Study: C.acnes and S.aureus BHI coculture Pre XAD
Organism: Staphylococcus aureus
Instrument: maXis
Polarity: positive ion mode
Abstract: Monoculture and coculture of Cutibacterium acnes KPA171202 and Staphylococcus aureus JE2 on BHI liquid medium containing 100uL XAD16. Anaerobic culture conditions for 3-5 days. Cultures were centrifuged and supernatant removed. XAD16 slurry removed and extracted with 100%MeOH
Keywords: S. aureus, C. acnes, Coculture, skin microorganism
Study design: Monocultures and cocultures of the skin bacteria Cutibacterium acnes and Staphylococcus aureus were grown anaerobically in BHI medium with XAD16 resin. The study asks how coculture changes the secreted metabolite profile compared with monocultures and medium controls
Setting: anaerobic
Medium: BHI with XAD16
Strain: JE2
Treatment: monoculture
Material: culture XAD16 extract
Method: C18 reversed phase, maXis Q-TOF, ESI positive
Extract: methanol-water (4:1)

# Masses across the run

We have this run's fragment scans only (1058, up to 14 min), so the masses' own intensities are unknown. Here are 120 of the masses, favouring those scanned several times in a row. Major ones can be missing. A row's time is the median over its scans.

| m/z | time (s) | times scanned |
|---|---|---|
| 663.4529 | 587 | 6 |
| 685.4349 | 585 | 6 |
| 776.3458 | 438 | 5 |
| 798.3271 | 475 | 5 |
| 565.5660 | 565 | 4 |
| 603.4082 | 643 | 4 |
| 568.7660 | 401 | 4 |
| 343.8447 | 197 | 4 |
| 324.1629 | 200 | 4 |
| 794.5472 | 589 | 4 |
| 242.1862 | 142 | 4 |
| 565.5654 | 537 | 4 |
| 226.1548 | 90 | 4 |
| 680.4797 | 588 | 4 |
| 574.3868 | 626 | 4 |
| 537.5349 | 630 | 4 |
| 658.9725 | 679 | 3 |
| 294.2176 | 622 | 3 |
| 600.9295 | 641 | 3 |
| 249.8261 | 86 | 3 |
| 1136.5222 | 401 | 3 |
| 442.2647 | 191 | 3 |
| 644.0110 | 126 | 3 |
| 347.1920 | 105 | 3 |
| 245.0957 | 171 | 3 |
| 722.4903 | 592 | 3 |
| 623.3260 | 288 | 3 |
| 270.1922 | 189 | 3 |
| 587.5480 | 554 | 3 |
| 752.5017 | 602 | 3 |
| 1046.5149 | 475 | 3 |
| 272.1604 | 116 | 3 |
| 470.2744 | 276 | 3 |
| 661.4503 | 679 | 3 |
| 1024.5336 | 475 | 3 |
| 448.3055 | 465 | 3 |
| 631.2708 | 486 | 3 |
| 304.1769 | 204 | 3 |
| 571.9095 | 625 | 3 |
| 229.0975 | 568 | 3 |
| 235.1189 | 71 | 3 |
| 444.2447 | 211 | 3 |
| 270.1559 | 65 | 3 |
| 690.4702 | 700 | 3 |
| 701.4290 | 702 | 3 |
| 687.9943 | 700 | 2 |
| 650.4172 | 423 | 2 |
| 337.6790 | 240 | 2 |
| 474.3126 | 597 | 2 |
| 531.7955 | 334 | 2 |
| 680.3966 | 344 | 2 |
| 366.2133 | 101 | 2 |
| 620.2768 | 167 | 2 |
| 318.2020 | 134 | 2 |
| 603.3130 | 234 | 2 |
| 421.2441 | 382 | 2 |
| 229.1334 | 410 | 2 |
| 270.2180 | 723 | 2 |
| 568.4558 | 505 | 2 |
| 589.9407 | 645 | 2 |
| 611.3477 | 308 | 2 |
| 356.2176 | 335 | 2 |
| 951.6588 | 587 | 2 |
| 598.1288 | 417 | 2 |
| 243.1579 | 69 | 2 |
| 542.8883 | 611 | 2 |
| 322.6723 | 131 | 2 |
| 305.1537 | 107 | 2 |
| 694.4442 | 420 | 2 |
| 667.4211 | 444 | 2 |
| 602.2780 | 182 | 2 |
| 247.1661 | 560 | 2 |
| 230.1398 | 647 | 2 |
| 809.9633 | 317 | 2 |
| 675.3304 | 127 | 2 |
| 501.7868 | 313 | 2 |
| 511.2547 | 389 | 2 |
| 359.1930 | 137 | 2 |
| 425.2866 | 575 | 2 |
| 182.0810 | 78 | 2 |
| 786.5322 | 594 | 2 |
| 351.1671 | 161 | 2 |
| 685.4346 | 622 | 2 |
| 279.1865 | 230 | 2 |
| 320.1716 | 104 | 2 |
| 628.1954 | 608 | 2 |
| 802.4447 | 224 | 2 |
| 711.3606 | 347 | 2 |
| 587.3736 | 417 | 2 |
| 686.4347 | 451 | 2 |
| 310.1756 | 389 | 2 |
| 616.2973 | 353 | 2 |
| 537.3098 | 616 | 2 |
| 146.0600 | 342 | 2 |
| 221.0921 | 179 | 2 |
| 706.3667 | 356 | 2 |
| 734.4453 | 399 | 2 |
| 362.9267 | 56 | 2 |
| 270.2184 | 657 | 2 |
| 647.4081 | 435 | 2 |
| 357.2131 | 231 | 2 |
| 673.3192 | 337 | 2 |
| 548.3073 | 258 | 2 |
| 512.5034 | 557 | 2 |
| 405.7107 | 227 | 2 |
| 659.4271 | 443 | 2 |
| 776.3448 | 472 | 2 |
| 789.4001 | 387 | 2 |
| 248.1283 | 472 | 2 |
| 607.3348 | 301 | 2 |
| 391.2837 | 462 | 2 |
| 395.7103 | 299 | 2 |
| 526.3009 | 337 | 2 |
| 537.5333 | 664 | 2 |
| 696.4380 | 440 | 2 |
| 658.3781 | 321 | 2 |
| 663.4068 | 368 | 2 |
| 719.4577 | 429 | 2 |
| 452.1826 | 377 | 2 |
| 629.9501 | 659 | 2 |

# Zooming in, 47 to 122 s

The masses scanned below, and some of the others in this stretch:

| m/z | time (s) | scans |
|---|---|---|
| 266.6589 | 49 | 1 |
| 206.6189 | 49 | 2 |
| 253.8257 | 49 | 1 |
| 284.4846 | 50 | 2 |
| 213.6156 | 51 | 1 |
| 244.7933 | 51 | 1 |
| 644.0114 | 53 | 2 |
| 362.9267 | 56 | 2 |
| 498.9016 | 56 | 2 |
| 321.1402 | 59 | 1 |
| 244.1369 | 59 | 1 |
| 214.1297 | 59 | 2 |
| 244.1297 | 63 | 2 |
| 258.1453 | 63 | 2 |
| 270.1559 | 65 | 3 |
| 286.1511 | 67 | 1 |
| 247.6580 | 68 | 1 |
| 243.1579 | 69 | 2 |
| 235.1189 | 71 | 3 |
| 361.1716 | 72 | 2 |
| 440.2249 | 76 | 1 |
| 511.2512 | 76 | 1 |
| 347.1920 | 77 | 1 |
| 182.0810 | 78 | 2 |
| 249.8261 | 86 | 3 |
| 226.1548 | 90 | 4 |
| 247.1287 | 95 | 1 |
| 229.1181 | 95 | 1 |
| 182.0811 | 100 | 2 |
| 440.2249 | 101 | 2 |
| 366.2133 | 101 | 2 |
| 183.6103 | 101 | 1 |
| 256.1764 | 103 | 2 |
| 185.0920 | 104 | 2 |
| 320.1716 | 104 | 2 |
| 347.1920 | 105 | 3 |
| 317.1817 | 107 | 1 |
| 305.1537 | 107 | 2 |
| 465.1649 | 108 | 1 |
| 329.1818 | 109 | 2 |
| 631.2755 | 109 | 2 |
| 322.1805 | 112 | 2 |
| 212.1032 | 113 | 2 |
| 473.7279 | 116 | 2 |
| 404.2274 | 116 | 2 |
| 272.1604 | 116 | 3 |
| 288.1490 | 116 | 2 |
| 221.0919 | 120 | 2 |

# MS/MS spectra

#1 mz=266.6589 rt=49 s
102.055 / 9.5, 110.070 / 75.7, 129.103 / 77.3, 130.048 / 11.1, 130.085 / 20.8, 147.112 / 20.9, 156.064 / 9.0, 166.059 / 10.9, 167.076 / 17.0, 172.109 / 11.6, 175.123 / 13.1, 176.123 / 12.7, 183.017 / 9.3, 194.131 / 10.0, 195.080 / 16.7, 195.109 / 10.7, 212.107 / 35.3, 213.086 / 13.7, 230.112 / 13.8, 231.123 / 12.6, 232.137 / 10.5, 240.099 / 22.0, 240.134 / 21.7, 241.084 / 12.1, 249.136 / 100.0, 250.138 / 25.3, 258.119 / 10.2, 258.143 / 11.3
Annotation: No confident match or formula.

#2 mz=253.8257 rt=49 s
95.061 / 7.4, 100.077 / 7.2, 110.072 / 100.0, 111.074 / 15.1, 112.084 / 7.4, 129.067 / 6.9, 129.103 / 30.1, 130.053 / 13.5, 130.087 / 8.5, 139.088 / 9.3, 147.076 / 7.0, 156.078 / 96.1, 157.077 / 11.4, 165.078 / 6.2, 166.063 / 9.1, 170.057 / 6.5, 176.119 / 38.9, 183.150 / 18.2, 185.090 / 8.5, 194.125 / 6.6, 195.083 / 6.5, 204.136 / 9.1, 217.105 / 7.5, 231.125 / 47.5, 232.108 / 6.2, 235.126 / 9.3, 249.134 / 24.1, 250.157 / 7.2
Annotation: Unassigned.

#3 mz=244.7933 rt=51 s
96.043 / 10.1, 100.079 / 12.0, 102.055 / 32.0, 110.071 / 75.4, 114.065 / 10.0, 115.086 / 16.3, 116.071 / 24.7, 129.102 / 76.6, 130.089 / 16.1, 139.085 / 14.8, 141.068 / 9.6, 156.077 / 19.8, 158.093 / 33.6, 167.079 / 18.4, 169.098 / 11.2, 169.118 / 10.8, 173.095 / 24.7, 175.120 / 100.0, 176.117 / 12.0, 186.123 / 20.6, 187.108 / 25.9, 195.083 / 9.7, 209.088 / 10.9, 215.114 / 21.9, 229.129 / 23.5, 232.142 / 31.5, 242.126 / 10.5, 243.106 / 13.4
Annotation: Unassigned.

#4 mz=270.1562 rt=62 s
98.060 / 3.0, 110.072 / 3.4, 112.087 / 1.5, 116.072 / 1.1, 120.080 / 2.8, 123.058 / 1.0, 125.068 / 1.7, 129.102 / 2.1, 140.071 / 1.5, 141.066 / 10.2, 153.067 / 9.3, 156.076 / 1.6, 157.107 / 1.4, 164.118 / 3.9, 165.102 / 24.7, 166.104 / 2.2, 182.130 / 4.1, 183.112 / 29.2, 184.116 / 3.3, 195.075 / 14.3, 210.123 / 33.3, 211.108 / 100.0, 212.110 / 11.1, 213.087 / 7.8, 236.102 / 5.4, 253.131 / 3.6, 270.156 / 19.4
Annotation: C11H20N5O3+; most likely C11H19N5O3 as [M+H]+. No structure assigned. Confidence 0.94. Likely class: Carboxylic acids and derivatives.
Structure candidates for C11H19N5O3 [M+H]+, most likely first:
- N=C(N)NCCCC1NC(=O)C2CC(O)CN2C1=O (in silico) 20%
- none of these 80%
Annotated peaks:
- 141.066 = C6H9N2O2+
- 165.102 = C9H13N2O+
- 183.112 = C9H15N2O2+
- 210.123 = C10H16N3O2+
- 211.108 = C10H15N2O3+
- 270.156 = C11H20N5O3+ precursor

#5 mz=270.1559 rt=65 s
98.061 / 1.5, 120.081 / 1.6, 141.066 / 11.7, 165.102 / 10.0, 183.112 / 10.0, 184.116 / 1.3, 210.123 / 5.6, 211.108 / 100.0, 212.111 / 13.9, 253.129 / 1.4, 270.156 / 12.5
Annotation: C11H20N5O3+; most likely C11H19N5O3 as [M+H]+. No structure assigned. Confidence 0.96. Likely class: Carboxylic acids and derivatives.
Structure candidates for C11H19N5O3 [M+H]+, most likely first:
- N=C(N)NCCCC1NC(=O)C2CC(O)CN2C1=O (in silico) 15%
- NC(N)=NCCCC1NC2CCC(C(=O)O)N2C1=O (in silico) 3%
- none of these 82%
Annotated peaks:
- 141.066 = C6H9N2O2+
- 165.102 = C9H13N2O+
- 183.112 = C9H15N2O2+
- 210.123 = C10H16N3O2+
- 211.108 = C10H15N2O3+
- 270.156 = C11H20N5O3+ precursor

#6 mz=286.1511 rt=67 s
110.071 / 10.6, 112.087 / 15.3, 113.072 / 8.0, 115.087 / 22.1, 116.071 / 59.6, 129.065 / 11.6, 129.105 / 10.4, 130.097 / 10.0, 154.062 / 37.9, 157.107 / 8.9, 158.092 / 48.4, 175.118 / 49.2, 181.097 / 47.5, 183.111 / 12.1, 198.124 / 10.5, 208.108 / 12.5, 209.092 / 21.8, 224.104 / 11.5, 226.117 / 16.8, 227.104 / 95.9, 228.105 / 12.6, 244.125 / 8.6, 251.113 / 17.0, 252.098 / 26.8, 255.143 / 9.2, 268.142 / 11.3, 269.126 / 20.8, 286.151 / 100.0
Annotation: C11H20N5O4+; most likely C11H19N5O4 as [M+H]+. No structure assigned. Confidence 0.85.
Structure candidates for C11H19N5O4 [M+H]+, most likely first:
- NC(N)=NCCCC(NC(=O)C1CCC(=O)N1)C(=O)O 20%
- none of these 80%
Annotated peaks:
- 110.071 = C5H8N3+
- 112.087 = C5H10N3+
- 113.072 = C5H9N2O+
- 115.087 = C5H11N2O+
- 116.071 = C5H10NO2+
- 129.065 = C5H9N2O2+
- 130.097 = C5H12N3O+
- 154.062 = C8H10O3+•
- 158.092 = C6H12N3O2+
- 175.118 = C6H15N4O2+
- 181.097 = C9H13N2O2+
- 183.111 = C7H13N5O+•
- 198.124 = C9H16N3O2+
- 208.108 = C10H14N3O2+
- 209.092 = C10H13N2O3+
- 224.104 = C10H14N3O3+
- 227.104 = C10H15N2O4+
- 251.113 = C11H15N4O3+
- 268.142 = C11H18N5O3+
- 269.126 = C11H17N4O4+
- 286.151 = C11H20N5O4+ precursor

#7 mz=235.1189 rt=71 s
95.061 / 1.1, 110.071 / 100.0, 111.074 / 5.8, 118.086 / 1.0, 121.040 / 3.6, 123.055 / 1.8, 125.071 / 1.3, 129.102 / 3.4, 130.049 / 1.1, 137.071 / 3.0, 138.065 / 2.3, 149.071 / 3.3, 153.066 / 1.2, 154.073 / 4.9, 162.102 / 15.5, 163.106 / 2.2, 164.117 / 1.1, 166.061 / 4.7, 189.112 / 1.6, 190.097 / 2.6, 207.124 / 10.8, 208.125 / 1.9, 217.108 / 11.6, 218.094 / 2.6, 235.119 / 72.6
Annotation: The ion is C11H15N4O2+. Confidence 1.00. Likely class: Carboxylic acids and derivatives.
Annotated peaks:
- 110.071 = C5H8N3+
- 162.102 = C9H12N3+
- 166.061 = C7H8N3O2+
- 207.124 = C10H15N4O+
- 217.108 = C11H13N4O+
- 235.119 = C11H15N4O2+ precursor

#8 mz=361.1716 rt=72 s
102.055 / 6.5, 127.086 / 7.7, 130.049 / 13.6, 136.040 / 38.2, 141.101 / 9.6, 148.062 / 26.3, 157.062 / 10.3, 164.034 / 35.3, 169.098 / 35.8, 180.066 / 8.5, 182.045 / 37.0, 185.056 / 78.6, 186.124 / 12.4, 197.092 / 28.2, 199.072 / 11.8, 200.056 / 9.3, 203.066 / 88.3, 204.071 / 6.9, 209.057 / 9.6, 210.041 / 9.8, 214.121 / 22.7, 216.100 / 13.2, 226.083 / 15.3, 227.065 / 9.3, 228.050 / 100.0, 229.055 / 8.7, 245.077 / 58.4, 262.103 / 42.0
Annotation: C14H25N4O7+; most likely C14H24N4O7 as [M+H]+. No structure assigned. Confidence 0.99.
Structure candidates for C14H24N4O7 [M+H]+, most likely first:
- Val-Asn-Glu, CC(C)C(N)C(=O)NC(CC(N)=O)C(=O)NC(CCC(=O)O)C(=O)O 47%
- none of these 53%
Annotated peaks:
- 102.055 = C4H8NO2+
- 127.086 = C6H11N2O+
- 130.049 = C5H8NO3+
- 136.040 = C7H6NO2+
- 141.101 = C7H13N2O+
- 164.034 = C8H6NO3+
- 169.098 = C8H13N2O2+
- 180.066 = C9H10NO3+
- 182.045 = C8H8NO4+
- 185.056 = C7H9N2O4+
- 186.124 = C8H16N3O2+
- 197.092 = C9H13N2O3+
- 199.072 = C8H11N2O4+
- 200.056 = C8H10NO5+
- 203.066 = C7H11N2O5+
- 227.065 = C9H11N2O5+
- 228.050 = C9H10NO6+
- 245.077 = C9H13N2O6+
- 262.103 = C9H16N3O6+

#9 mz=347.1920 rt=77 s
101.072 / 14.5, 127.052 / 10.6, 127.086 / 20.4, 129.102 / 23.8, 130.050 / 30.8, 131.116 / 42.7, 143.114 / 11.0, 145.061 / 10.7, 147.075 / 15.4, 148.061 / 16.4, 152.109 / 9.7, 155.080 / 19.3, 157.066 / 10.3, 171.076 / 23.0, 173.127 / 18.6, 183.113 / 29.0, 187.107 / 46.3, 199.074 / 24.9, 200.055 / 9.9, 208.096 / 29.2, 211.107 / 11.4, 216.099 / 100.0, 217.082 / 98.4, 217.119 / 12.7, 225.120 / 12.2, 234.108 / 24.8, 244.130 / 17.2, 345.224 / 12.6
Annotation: C14H27N4O6+; most likely C14H26N4O6 as [M+H]+. No structure assigned. Confidence 0.95.
Structure candidates for C14H26N4O6 [M+H]+, most likely first:
- Ile-Gln-Ser, CCC(C)C(N)C(=O)NC(CCC(N)=O)C(=O)NC(CO)C(=O)O 9%
- Leu-Gln-Ser, CC(C)CC(N)C(=O)NC(CCC(N)=O)C(=O)NC(CO)C(=O)O 6%
- none of these 85%
Annotated peaks:
- 101.072 = C4H9N2O+
- 127.086 = C6H11N2O+
- 129.102 = C6H13N2O+
- 130.050 = C5H8NO3+
- 145.061 = C5H9N2O3+
- 147.075 = C5H11N2O3+
- 148.061 = C5H10NO4+
- 155.080 = C7H11N2O2+
- 171.076 = C7H11N2O3+
- 173.127 = C8H17N2O2+
- 183.113 = C9H15N2O2+
- 187.107 = C8H15N2O3+
- 199.074 = C11H9N3O+•
- 200.055 = C8H10NO5+
- 208.096 = C11H14NO3+
- 211.107 = C10H15N2O3+
- 217.082 = C8H13N2O5+
- 217.119 = C9H17N2O4+
- 225.120 = C6H17N4O5+
- 234.108 = C8H16N3O5+
- 244.130 = C10H18N3O4+

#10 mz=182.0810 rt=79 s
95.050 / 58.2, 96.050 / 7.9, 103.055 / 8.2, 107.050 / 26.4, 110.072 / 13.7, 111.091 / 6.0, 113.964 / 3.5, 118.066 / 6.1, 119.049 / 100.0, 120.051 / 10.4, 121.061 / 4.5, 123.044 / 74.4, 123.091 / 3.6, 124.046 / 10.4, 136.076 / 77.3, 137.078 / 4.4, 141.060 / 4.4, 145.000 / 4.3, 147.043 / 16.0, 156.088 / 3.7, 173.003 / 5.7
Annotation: Tyrosine, NC(Cc1ccc(O)cc1)C(=O)O; C9H11NO3, [M+H]+. No standard was run. Confidence 0.96. Likely class: Carboxylic acids and derivatives.
Structure candidates for C9H11NO3 [M+H]+, most likely first:
- Tyrosine, NC(Cc1ccc(O)cc1)C(=O)O 96%
- none of these 4%
Annotated peaks:
- 103.055 = C8H7+
- 118.066 = C8H8N+
- 119.049 = C8H7O+
- 123.044 = C7H7O2+
- 136.076 = C8H10NO+ tyrosine immonium
- 147.043 = C9H7O2+

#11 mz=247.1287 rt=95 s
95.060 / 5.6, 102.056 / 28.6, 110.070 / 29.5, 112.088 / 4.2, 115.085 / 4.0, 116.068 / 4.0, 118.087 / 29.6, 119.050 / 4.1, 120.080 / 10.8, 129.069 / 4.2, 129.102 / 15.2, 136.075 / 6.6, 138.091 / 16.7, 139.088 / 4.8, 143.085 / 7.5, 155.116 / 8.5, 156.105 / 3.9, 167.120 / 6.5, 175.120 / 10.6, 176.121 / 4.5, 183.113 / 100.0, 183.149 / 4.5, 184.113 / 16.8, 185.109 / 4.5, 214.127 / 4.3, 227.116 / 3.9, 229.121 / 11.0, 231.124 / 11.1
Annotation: C10H19N2O5+; most likely C10H18N2O5 as [M+H]+. No structure assigned. Confidence 0.93. Likely class: Carboxylic acids and derivatives.
Structure candidates for C10H18N2O5 [M+H]+, most likely first:
- H-glu-val-oh, CC(C)C(NC(=O)C(N)CCC(=O)O)C(=O)O 19%
- gamma-glutamylvaline, CC(C)C(NC(=O)CCC(N)C(=O)O)C(=O)O 3%
- none of these 78%
Annotated peaks:
- 95.060 = C5H7N2+
- 118.087 = C5H12NO2+
- 120.080 = C8H10N+
- 129.102 = C6H13N2O+
- 136.075 = C8H10NO+
- 138.091 = C8H12NO+
- 183.113 = C9H15N2O2+

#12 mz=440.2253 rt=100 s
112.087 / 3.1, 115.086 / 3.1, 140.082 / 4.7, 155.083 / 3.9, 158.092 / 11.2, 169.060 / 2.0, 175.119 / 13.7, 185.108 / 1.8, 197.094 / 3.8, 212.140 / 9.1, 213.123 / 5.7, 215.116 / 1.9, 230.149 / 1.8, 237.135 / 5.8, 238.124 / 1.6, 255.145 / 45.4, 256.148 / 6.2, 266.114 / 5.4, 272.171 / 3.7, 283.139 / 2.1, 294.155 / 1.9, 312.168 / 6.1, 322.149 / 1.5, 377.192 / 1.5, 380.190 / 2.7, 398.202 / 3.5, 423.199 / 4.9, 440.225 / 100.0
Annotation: C18H30N7O6+; most likely C18H29N7O6 as [M+H]+. No structure assigned. Confidence 0.99. Likely class: Polypeptides.
Structure candidates for C18H29N7O6 [M+H]+, most likely first:
- N=C(N)NCCCC(NC(=O)C1CCCN1C(=O)CNC(=O)C1CCC(=O)N1)C(=O)O (in silico) 16%
- none of these 84%
Annotated peaks:
- 112.087 = C5H10N3+
- 115.086 = C5H11N2O+
- 140.082 = C6H10N3O+
- 158.092 = C6H12N3O2+
- 169.060 = C7H9N2O3+
- 175.119 = C6H15N4O2+
- 212.140 = C10H18N3O2+
- 213.123 = C10H17N2O3+
- 237.135 = C11H17N4O2+
- 255.145 = C11H19N4O3+
- 266.114 = C12H16N3O4+
- 272.171 = C11H22N5O3+
- 283.139 = C12H19N4O4+
- 294.155 = C13H20N5O3+
- 398.202 = C17H28N5O6+
- 423.199 = C18H27N6O6+
- 440.225 = C18H30N7O6+ precursor

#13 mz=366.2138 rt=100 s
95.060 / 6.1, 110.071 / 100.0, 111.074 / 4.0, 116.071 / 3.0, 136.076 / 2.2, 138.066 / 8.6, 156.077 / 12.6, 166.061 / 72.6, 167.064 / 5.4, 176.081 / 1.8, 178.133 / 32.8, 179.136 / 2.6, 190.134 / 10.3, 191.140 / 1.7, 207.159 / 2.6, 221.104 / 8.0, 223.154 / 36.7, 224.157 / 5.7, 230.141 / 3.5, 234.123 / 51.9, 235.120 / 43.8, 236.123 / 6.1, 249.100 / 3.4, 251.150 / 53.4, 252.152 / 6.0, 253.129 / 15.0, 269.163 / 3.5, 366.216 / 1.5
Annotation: C17H28N5O4+; most likely C17H27N5O4 as [M+H]+. No structure assigned. Confidence 0.99.
Structure candidates for C17H27N5O4 [M+H]+, most likely first:
- CC(C)CC(N)C(=O)NC(Cc1cnc[nH]1)C(=O)N1CCCC1C(=O)O 47%
- CCC(C)C(N)C(=O)NC(Cc1cnc[nH]1)C(=O)N1CCCC1C(=O)O 11%
- none of these 42%
Annotated peaks:
- 95.060 = C5H7N2+
- 110.071 = C5H8N3+
- 138.066 = C6H8N3O+
- 156.077 = C6H10N3O2+
- 166.061 = C7H8N3O2+
- 178.133 = C10H16N3+
- 190.134 = C11H16N3+
- 221.104 = C10H13N4O2+
- 223.154 = C11H19N4O+
- 234.123 = C12H16N3O2+
- 235.120 = C13H17NO3+•
- 251.150 = C12H19N4O2+
- 253.129 = C11H17N4O3+
- 366.216 = C17H28N5O4+ precursor

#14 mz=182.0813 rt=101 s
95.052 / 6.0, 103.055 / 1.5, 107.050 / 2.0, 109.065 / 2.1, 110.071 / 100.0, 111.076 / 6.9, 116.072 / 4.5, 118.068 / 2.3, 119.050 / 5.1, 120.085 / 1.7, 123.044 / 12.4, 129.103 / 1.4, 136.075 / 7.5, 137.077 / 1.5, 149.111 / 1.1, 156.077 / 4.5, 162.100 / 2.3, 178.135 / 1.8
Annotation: Ion formula probably C9H12NO3+. Confidence 0.77.
Annotated peaks:
- 119.050 = C8H7O+
- 123.044 = C7H7O2+
- 136.075 = C8H10NO+

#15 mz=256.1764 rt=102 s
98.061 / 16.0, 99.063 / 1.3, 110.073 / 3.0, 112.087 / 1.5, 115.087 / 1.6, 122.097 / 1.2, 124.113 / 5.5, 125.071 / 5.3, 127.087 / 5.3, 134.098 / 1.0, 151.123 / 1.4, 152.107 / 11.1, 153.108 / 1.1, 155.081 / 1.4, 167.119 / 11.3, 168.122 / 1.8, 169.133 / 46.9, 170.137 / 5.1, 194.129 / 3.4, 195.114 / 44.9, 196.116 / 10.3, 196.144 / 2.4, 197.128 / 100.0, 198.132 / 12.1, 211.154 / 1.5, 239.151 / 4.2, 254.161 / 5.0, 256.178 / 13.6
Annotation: C11H22N5O2+; most likely C11H21N5O2 as [M+H]+. No structure assigned. Confidence 0.98. Likely class: Carboxylic acids and derivatives.
Structure candidates for C11H21N5O2 [M+H]+, most likely first:
- CC(C)C1NC(=O)C(CCCNC(=N)N)NC1=O (in silico) 17%
- none of these 83%
Annotated peaks:
- 98.061 = C5H8NO+
- 124.113 = C8H14N+
- 125.071 = C6H9N2O+
- 127.087 = C6H11N2O+
- 152.107 = C9H14NO+
- 167.119 = C9H15N2O+
- 169.133 = C9H17N2O+
- 195.114 = C10H15N2O2+
- 197.128 = C10H17N2O2+
- 239.151 = C11H19N4O2+
- 256.178 = C11H22N5O2+ precursor

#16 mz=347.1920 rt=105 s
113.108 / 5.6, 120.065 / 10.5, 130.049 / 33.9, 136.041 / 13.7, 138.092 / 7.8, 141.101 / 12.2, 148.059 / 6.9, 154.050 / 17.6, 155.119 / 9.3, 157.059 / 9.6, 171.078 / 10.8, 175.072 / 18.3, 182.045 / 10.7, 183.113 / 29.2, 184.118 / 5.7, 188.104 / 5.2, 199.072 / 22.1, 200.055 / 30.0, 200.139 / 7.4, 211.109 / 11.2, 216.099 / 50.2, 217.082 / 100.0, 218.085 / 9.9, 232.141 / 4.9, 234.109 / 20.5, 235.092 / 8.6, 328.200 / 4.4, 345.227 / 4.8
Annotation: C14H27N4O6+; most likely C14H26N4O6 as [M+H]+. No structure assigned. Confidence 1.00.
Structure candidates for C14H26N4O6 [M+H]+, most likely first:
- Ile-Asn-Thr, CCC(C)C(N)C(=O)NC(CC(N)=O)C(=O)NC(C(=O)O)C(C)O 10%
- Leu-Asn-Thr, CC(C)CC(N)C(=O)NC(CC(N)=O)C(=O)NC(C(=O)O)C(C)O 8%
- none of these 82%
Annotated peaks:
- 113.108 = C6H13N2+
- 120.065 = C4H10NO3+
- 130.049 = C5H8NO3+
- 138.092 = C8H12NO+
- 141.101 = C7H13N2O+
- 154.050 = C7H8NO3+
- 155.119 = C8H15N2O+
- 171.078 = C10H9N3+•
- 175.072 = C6H11N2O4+
- 182.045 = C8H8NO4+
- 183.113 = C9H15N2O2+
- 199.072 = C8H11N2O4+
- 200.055 = C8H10NO5+
- 200.139 = C9H18N3O2+
- 211.109 = C10H15N2O3+
- 216.099 = C8H14N3O4+
- 217.082 = C8H13N2O5+
- 234.109 = C8H16N3O5+
- 235.092 = C8H15N2O6+

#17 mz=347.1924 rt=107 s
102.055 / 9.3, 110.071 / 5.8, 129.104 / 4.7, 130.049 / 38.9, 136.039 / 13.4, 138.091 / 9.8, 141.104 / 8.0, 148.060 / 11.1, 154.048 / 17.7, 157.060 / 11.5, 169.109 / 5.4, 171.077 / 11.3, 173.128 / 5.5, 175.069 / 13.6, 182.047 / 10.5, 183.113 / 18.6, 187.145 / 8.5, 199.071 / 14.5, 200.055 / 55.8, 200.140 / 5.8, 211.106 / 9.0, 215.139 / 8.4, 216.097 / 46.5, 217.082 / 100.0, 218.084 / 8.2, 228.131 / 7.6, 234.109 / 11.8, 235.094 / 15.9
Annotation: C14H27N4O6+; most likely C14H26N4O6 as [M+H]+. No structure assigned. Confidence 0.99. Likely class: Polypeptides.
Structure candidates for C14H26N4O6 [M+H]+, most likely first:
- Ile-Asn-Thr, CCC(C)C(N)C(=O)NC(CC(N)=O)C(=O)NC(C(=O)O)C(C)O 10%
- Leu-Asn-Thr, CC(C)CC(N)C(=O)NC(CC(N)=O)C(=O)NC(C(=O)O)C(C)O 8%
- none of these 82%
Annotated peaks:
- 102.055 = C4H8NO2+
- 110.071 = C5H8N3+
- 130.049 = C5H8NO3+
- 136.039 = C7H6NO2+
- 138.091 = C8H12NO+
- 148.060 = C5H10NO4+
- 157.060 = C6H9N2O3+
- 169.109 = C7H13N4O+
- 171.077 = C7H11N2O3+
- 173.128 = C8H17N2O2+
- 182.047 = C11H6N2O+•
- 183.113 = C9H15N2O2+
- 187.145 = C9H19N2O2+
- 199.071 = C8H11N2O4+
- 200.055 = C8H10NO5+
- 200.140 = C9H18N3O2+
- 211.106 = C10H15N2O3+
- 215.139 = C10H19N2O3+
- 216.097 = C8H14N3O4+
- 217.082 = C8H13N2O5+
- 234.109 = C8H16N3O5+
- 235.094 = C8H15N2O6+

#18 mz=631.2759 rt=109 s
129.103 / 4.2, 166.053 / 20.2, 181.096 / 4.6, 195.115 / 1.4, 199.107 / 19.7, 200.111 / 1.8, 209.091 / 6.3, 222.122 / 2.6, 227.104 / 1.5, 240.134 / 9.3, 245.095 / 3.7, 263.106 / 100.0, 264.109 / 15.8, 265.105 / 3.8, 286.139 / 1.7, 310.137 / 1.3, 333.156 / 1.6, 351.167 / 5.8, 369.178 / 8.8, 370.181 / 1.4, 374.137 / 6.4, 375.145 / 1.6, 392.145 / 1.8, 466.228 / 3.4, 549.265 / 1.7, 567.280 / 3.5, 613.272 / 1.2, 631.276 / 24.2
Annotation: C26H43N6O10S+; most likely C26H42N6O10S as [M+H]+. No structure assigned. Confidence 0.93. Likely class: Polypeptides.
Structure candidates for C26H42N6O10S [M+H]+, most likely first:
- CS(=O)CCC(NC(=O)C1CCCN1C(=O)C(CCC(=O)O)NC(=O)C(CCCCN)NC(=O)C1CCC(=O)N1)C(=O)O (in silico) 23%
- none of these 77%
Annotated peaks:
- 129.103 = C6H13N2O+
- 166.053 = C5H12NO3S+
- 181.096 = C9H13N2O2+
- 199.107 = C9H15N2O3+
- 209.091 = C10H13N2O3+
- 240.134 = C11H18N3O3+
- 631.276 = C26H43N6O10S+ precursor

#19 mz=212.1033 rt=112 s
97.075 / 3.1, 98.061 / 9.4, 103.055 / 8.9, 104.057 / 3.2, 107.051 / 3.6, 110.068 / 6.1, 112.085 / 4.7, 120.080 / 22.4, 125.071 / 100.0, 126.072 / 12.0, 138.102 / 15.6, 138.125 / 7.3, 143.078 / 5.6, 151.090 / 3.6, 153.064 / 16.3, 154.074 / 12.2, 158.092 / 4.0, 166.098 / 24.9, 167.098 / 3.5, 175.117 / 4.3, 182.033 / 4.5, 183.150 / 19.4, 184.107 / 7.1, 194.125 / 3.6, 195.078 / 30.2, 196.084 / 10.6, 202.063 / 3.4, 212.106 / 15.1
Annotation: C9H14N3O3+; most likely C9H13N3O3 as [M+H]+. No structure assigned. Confidence 0.87. Likely class: Carboxylic acids and derivatives.
Structure candidates for C9H13N3O3 [M+H]+, most likely first:
- NC(=O)CC1NC(=O)C2CCCN2C1=O (in silico) 6%
- 2-amino-3-(4,6-dimethyl-2-oxopyrimidin-1-yl)propanoic acid, Cc1cc(C)n(CC(N)C(=O)O)c(=O)n1 4%
- none of these 90%
Annotated peaks:
- 98.061 = C5H8NO+
- 103.055 = C8H7+
- 120.080 = C8H10N+
- 125.071 = C6H9N2O+
- 138.102 = C7H12N3+
- 154.074 = C7H10N2O2+•
- 166.098 = C8H12N3O+
- 184.107 = C8H14N3O2+
- 195.078 = C9H11N2O3+
- 196.084 = C9H12N2O3+•

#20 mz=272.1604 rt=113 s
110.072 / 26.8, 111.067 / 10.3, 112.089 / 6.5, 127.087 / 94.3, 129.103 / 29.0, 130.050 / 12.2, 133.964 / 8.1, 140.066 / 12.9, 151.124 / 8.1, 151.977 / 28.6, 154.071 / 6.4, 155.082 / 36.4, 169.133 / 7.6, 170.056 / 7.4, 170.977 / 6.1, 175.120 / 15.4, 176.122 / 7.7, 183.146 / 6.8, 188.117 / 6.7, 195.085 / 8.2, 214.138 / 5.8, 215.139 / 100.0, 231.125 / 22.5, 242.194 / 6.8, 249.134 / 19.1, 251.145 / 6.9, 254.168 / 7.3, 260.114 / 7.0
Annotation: C12H22N3O4+; most likely C12H21N3O4 as [M+H]+. No structure assigned. Confidence 0.93.
Structure candidates for C12H21N3O4 [M+H]+, most likely first:
- Gly-Pro-Val, CC(C)C(NC(=O)C1CCCN1C(=O)CN)C(=O)O 20%
- none of these 80%
Annotated peaks:
- 127.087 = C6H11N2O+
- 130.050 = C5H8NO3+
- 151.124 = C9H15N2+
- 155.082 = C7H11N2O2+
- 169.133 = C9H17N2O+
- 170.056 = C6H8N3O3+
- 188.117 = C11H14N3+
- 215.139 = C10H19N2O3+

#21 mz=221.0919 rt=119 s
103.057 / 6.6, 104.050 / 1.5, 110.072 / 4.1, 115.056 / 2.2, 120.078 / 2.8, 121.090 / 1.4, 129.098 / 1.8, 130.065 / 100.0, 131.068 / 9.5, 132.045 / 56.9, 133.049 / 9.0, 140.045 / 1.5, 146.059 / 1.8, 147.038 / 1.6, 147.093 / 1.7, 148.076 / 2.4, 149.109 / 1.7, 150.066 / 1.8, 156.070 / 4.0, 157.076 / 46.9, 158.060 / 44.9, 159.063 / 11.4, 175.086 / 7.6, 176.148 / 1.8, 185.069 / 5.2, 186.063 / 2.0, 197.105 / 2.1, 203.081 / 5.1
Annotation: C11H13N2O3+; most likely C11H12N2O3 as [M+H]+. No structure assigned. Confidence 0.98. Likely class: Indoles and derivatives.
Structure candidates for C11H12N2O3 [M+H]+, most likely first:
- Oxindolylalanine, NC(CC1C(=O)Nc2ccccc21)C(=O)O 25%
- 2-amino-3-(3-hydroxyindol-3-yl)propanoic acid, NC(CC1(O)C=Nc2ccccc21)C(=O)O 5%
- 2-(3-amino-2-oxo-3,4-dihydro-1H-quinolin-4-yl)acetic acid, NC1C(=O)Nc2ccccc2C1CC(=O)O 4%
- NC1CC2(O)C(O)c3ccccc3N2C1=O (in silico) 3%
- none of these 63%
Annotated peaks:
- 130.065 = C9H8N+
- 132.045 = C8H6NO+
- 157.076 = C10H9N2+
- 158.060 = C10H8NO+
- 175.086 = C10H11N2O+
- 203.081 = C11H11N2O2+

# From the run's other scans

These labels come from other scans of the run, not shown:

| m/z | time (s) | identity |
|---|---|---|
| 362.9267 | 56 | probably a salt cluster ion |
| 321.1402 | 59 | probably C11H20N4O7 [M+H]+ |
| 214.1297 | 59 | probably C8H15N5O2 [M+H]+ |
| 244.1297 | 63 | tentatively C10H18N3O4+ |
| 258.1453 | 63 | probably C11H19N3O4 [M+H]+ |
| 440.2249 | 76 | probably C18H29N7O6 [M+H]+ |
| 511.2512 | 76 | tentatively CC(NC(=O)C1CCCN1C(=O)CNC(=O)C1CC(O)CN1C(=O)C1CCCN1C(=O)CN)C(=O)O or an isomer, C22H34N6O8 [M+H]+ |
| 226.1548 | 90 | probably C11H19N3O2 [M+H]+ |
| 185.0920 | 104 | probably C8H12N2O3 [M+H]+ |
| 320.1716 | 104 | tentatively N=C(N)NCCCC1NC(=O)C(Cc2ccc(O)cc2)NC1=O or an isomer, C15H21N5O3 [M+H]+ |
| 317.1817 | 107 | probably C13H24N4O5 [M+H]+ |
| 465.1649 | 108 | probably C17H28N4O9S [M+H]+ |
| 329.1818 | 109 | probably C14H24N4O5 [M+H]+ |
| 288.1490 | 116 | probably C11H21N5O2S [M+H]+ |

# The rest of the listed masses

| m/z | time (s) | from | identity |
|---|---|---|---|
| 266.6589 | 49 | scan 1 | no label |
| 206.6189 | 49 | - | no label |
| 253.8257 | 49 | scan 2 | no label |
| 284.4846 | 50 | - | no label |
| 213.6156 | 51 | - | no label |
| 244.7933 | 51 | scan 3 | no label |
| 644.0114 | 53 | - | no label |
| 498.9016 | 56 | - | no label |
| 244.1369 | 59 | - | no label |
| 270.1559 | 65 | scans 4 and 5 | probably C11H19N5O3 [M+H]+ |
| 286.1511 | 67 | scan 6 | probably C11H19N5O4 [M+H]+ |
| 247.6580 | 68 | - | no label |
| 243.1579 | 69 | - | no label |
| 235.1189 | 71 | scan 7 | C11H15N4O2+ |
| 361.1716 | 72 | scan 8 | probably C14H24N4O7 [M+H]+ |
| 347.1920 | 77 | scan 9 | probably C14H26N4O6 [M+H]+ |
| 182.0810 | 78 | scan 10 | Tyrosine, C9H11NO3 [M+H]+ |
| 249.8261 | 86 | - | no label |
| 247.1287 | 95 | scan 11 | probably C10H18N2O5 [M+H]+ |
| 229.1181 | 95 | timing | probably [M+H-H2O]+ of the molecule that gives 247.1287 (C10H18N2O5) |
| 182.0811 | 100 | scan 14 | tentatively C9H12NO3+ |
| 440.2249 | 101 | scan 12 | probably C18H29N7O6 [M+H]+ |
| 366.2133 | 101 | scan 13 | probably C17H27N5O4 [M+H]+ |
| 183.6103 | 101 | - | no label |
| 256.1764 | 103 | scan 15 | probably C11H21N5O2 [M+H]+ |
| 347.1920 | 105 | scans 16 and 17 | probably C14H26N4O6 [M+H]+ |
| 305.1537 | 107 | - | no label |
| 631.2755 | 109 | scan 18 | probably C26H42N6O10S [M+H]+ |
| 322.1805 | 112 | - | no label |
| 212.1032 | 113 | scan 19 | probably C9H13N3O3 [M+H]+ |
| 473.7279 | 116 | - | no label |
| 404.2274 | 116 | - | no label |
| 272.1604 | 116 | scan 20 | probably C12H21N3O4 [M+H]+ |
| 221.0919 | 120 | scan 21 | probably C11H12N2O3 [M+H]+ |

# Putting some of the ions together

- At 95 s, 2 masses probably come from one molecule, C10H18N2O5: 247.1287 [M+H]+ and 229.1181 [M+H-H2O]+.